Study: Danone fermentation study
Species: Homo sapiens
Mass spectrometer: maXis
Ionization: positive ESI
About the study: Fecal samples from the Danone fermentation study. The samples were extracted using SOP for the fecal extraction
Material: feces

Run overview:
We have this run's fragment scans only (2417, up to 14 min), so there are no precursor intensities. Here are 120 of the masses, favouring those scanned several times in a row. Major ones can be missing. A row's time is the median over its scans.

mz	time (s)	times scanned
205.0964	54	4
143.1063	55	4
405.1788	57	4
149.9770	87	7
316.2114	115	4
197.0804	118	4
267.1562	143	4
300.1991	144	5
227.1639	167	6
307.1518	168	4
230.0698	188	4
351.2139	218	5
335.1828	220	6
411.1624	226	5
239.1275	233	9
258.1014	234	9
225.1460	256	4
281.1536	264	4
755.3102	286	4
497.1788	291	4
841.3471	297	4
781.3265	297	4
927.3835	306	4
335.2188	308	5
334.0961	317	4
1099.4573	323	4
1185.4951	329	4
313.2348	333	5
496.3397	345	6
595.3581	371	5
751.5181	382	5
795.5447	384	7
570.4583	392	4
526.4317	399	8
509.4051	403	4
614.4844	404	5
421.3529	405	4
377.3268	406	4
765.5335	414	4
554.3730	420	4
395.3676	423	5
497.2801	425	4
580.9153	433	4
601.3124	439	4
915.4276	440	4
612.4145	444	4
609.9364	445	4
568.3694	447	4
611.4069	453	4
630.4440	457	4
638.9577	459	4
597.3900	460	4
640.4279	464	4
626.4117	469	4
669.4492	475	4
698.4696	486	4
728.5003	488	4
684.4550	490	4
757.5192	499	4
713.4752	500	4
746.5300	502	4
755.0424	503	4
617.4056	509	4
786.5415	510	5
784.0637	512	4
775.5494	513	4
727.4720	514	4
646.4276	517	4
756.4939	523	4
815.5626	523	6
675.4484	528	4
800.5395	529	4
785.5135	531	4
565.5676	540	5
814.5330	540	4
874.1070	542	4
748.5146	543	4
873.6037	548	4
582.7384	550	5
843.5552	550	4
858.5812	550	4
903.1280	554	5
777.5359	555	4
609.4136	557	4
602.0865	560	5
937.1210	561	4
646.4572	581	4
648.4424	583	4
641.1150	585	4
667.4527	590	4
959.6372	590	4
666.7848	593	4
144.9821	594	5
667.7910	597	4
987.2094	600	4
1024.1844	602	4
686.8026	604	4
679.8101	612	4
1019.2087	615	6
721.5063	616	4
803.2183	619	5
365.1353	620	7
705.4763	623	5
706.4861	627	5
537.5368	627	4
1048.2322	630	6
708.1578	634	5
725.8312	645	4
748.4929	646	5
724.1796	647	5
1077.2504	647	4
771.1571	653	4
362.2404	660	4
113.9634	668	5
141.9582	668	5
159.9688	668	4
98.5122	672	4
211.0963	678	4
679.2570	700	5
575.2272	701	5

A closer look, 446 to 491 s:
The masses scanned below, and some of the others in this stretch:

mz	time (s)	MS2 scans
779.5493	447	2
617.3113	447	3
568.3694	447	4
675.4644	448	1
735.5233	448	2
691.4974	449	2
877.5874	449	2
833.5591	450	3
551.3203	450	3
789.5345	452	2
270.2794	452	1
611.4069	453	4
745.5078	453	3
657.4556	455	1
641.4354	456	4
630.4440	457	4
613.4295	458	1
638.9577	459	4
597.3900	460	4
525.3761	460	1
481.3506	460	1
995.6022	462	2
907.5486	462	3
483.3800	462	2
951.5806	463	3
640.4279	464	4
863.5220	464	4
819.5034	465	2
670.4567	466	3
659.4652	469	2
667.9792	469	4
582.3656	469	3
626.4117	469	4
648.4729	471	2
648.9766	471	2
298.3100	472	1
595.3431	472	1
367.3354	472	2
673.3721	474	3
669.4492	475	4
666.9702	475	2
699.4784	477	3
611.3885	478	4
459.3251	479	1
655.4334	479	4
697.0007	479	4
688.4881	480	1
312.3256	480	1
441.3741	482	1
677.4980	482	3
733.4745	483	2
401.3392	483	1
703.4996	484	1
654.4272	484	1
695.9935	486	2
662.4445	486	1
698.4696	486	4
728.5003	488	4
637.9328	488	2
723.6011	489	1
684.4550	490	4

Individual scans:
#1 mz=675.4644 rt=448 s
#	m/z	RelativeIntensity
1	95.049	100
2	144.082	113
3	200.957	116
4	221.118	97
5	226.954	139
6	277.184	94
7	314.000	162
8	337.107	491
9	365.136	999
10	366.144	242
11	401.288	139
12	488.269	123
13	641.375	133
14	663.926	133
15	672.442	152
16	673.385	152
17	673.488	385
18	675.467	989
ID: Ion formula C34H68NaO11+; adduct and structure open. This ion alone may not settle the call.

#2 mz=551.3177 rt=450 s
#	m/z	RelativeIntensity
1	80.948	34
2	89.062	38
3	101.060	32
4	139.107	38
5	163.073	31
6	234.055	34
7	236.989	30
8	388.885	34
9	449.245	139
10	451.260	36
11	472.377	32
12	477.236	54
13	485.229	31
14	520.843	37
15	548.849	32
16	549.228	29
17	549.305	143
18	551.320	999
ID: Tentative composition C28H48NaO9+. This ion alone may not settle the call.

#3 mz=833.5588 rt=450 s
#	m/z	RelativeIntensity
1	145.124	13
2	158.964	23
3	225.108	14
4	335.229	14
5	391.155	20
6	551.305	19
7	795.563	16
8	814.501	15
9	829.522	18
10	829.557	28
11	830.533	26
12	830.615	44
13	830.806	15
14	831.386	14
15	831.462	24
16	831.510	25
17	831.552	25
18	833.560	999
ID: Tentative composition C42H82NaO14+. This ion alone may not settle the call.

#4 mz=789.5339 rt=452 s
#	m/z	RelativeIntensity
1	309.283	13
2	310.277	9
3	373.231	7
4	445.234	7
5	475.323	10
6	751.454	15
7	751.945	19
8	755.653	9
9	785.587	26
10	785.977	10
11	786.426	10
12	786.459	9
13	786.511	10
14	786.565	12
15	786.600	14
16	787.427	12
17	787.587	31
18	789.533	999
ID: Ion formula C40H78NaO13+; adduct and structure open. This ion alone may not settle the call.

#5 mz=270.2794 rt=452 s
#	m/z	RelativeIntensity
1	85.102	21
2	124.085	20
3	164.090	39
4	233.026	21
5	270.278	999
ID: Tentative composition C17H36NO+.

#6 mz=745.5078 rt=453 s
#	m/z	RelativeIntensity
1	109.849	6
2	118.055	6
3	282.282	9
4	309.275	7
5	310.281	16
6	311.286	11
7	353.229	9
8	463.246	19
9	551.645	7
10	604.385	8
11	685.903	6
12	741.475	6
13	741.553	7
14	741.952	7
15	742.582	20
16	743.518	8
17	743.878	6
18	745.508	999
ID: Tentative composition C38H74NaO12+. A better scan would help confirm this.

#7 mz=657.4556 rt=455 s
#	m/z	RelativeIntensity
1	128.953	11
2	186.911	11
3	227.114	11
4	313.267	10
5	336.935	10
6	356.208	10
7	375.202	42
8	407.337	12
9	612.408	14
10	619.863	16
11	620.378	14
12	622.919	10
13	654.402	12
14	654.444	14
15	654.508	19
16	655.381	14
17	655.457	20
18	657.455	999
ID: Tentative composition C34H66NaO10+. This ion alone may not settle the call.

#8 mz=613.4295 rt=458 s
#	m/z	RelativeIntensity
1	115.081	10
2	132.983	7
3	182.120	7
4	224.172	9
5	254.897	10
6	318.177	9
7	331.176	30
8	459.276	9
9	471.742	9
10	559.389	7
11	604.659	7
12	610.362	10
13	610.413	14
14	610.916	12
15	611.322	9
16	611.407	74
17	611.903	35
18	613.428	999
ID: Tentative composition C32H62NaO9+. This ion alone may not settle the call.

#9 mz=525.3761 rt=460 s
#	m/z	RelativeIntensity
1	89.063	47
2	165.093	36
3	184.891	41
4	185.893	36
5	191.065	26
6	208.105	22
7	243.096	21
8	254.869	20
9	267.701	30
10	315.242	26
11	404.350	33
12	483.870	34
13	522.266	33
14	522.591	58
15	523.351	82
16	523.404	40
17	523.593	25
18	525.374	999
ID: Tentative composition C28H54NaO7+. A better scan would help confirm this.

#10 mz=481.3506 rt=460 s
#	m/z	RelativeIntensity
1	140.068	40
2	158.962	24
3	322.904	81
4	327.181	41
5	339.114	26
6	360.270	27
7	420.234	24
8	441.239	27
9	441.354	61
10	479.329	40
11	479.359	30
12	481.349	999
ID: Ion formula C26H50NaO6+; adduct and structure open. This ion alone may not settle the call.

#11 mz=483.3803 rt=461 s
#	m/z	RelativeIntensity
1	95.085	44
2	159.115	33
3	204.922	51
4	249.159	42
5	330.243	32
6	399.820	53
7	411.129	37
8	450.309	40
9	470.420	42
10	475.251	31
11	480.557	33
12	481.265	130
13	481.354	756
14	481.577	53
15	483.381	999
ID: Tentative composition C30H52NaO3+. A better scan would help confirm this.

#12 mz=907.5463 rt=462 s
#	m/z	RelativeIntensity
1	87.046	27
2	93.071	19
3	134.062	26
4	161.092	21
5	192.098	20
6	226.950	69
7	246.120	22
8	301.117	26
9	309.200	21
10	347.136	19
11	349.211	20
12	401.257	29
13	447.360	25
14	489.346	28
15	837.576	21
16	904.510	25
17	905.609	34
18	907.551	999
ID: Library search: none. No formula scored well. By mass alone: 161.092 C6H13N2O3+.

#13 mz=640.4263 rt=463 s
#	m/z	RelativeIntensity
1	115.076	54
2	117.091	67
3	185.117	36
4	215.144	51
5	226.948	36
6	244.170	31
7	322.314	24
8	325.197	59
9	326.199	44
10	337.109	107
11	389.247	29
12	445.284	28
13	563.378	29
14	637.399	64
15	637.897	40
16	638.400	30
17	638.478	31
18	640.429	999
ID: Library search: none. No formula scored well. By mass alone: 117.091 C6H13O2+, 115.076 C6H11O2+.

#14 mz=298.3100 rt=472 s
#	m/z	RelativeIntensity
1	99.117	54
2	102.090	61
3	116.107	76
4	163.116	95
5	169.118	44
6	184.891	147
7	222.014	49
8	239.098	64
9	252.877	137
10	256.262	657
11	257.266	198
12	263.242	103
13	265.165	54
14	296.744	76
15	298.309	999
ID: Ion C19H40NO+, likely [M+H]+ of C19H39NO; structure open.

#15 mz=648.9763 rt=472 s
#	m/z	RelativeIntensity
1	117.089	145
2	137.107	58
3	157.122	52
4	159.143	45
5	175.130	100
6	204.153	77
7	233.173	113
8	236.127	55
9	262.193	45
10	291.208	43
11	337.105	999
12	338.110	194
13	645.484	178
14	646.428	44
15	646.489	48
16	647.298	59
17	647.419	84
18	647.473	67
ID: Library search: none. No formula scored well. By mass alone: 157.122 C9H17O2+, 137.107 C8H13N2+.

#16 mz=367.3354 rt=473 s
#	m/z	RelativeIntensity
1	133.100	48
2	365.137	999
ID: Ion formula C27H43+; adduct and structure open. A better scan would help confirm this. Some main peaks are unassigned, so the spectrum may be mixed.

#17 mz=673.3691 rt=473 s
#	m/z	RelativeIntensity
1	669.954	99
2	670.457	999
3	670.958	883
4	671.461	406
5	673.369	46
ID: Tentative composition C39H54NaO8+. This ion alone may not settle the call. Some main peaks are unassigned, so the spectrum may be mixed.

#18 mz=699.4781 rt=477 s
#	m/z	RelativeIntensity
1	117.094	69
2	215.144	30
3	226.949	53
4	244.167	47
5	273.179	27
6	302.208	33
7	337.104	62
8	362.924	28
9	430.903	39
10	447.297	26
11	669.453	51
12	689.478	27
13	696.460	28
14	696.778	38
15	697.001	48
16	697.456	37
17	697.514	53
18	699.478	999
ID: Tentative composition C40H68NaO8+. This ion alone may not settle the call.

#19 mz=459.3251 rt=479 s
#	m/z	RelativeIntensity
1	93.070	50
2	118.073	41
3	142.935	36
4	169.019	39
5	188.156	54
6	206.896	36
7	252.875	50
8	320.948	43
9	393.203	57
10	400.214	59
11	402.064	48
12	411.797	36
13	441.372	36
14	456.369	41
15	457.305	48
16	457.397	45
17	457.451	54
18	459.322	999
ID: Tentative composition C30H44NaO2+. This ion alone may not settle the call.

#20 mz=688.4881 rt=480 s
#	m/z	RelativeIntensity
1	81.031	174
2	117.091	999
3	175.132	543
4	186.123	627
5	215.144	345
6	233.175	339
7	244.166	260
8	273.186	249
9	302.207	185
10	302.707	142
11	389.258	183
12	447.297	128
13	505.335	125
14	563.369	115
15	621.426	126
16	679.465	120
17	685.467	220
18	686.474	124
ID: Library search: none. Candidate ion formulas, none certain: C39H66N3O7+ 0.12.

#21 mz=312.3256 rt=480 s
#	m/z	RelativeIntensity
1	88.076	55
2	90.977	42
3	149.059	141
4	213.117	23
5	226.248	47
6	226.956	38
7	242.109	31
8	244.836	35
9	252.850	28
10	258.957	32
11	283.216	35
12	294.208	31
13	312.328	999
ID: Ion formula C20H42NO+; adduct and structure open. A better scan would help confirm this.

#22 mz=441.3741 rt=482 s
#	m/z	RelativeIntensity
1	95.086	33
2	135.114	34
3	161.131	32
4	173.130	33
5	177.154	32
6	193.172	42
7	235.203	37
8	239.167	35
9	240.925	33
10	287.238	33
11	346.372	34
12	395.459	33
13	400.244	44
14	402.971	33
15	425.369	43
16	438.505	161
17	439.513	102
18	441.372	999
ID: Tentative composition C30H49O2+. A better scan would help confirm this.

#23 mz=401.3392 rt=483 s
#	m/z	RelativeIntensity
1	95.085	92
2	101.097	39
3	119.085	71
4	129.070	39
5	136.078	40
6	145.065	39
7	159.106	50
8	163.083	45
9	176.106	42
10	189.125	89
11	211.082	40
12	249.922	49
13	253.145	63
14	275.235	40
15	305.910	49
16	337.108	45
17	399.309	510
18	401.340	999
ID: Ion formula C27H45O2+; adduct and structure open. A better scan would help confirm this.

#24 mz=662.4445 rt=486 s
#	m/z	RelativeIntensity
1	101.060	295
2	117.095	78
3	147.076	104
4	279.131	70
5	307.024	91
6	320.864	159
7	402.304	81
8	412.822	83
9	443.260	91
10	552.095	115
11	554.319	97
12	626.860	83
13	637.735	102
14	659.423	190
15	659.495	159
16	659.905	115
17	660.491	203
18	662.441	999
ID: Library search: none. No formula scored well. By mass alone: 147.076 C5H11N2O3+, 101.060 C5H9O2+.

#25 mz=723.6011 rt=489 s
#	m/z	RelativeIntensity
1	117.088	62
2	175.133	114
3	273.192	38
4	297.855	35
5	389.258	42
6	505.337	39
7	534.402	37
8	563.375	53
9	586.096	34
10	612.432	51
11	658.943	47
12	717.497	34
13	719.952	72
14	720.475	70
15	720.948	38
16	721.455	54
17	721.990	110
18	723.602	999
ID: Tentative composition C44H80N2NaO4+. This ion alone may not settle the call.

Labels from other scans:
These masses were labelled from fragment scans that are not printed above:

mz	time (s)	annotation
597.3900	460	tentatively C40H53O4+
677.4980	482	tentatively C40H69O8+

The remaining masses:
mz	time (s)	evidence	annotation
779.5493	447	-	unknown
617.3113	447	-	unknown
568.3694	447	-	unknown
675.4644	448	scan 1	probably C34H68NaO11+
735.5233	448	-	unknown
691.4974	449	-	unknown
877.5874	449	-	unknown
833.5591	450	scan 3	tentatively C42H82NaO14+
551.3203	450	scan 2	tentatively C28H48NaO9+
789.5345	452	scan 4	probably C40H78NaO13+
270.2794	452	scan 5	tentatively C17H36NO+
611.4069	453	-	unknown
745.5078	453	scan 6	tentatively C38H74NaO12+
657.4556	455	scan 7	tentatively C34H66NaO10+
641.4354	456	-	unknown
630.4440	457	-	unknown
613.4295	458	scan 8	tentatively C32H62NaO9+
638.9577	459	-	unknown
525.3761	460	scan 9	tentatively C28H54NaO7+
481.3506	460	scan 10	probably C26H50NaO6+
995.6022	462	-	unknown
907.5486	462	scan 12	unknown
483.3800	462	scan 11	tentatively C30H52NaO3+
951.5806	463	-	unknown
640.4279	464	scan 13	unknown
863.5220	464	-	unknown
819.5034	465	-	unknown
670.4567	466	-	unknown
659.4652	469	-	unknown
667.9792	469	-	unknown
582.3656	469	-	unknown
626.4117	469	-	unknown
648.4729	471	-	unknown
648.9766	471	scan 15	unknown
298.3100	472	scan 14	probably C19H39NO [M+H]+
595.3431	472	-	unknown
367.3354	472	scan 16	probably C27H43+ (the spectrum may be mixed)
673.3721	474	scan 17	tentatively C39H54NaO8+ (the spectrum may be mixed)
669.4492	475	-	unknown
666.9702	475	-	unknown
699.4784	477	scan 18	tentatively C40H68NaO8+
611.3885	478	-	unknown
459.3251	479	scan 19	tentatively C30H44NaO2+
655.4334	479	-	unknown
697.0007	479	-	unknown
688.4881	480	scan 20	unknown
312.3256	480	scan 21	probably C20H42NO+
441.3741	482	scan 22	tentatively C30H49O2+
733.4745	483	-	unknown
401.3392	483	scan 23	probably C27H45O2+
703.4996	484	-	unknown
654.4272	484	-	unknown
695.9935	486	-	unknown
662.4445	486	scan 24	unknown
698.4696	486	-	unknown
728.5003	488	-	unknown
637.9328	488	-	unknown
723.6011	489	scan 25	tentatively C44H80N2NaO4+
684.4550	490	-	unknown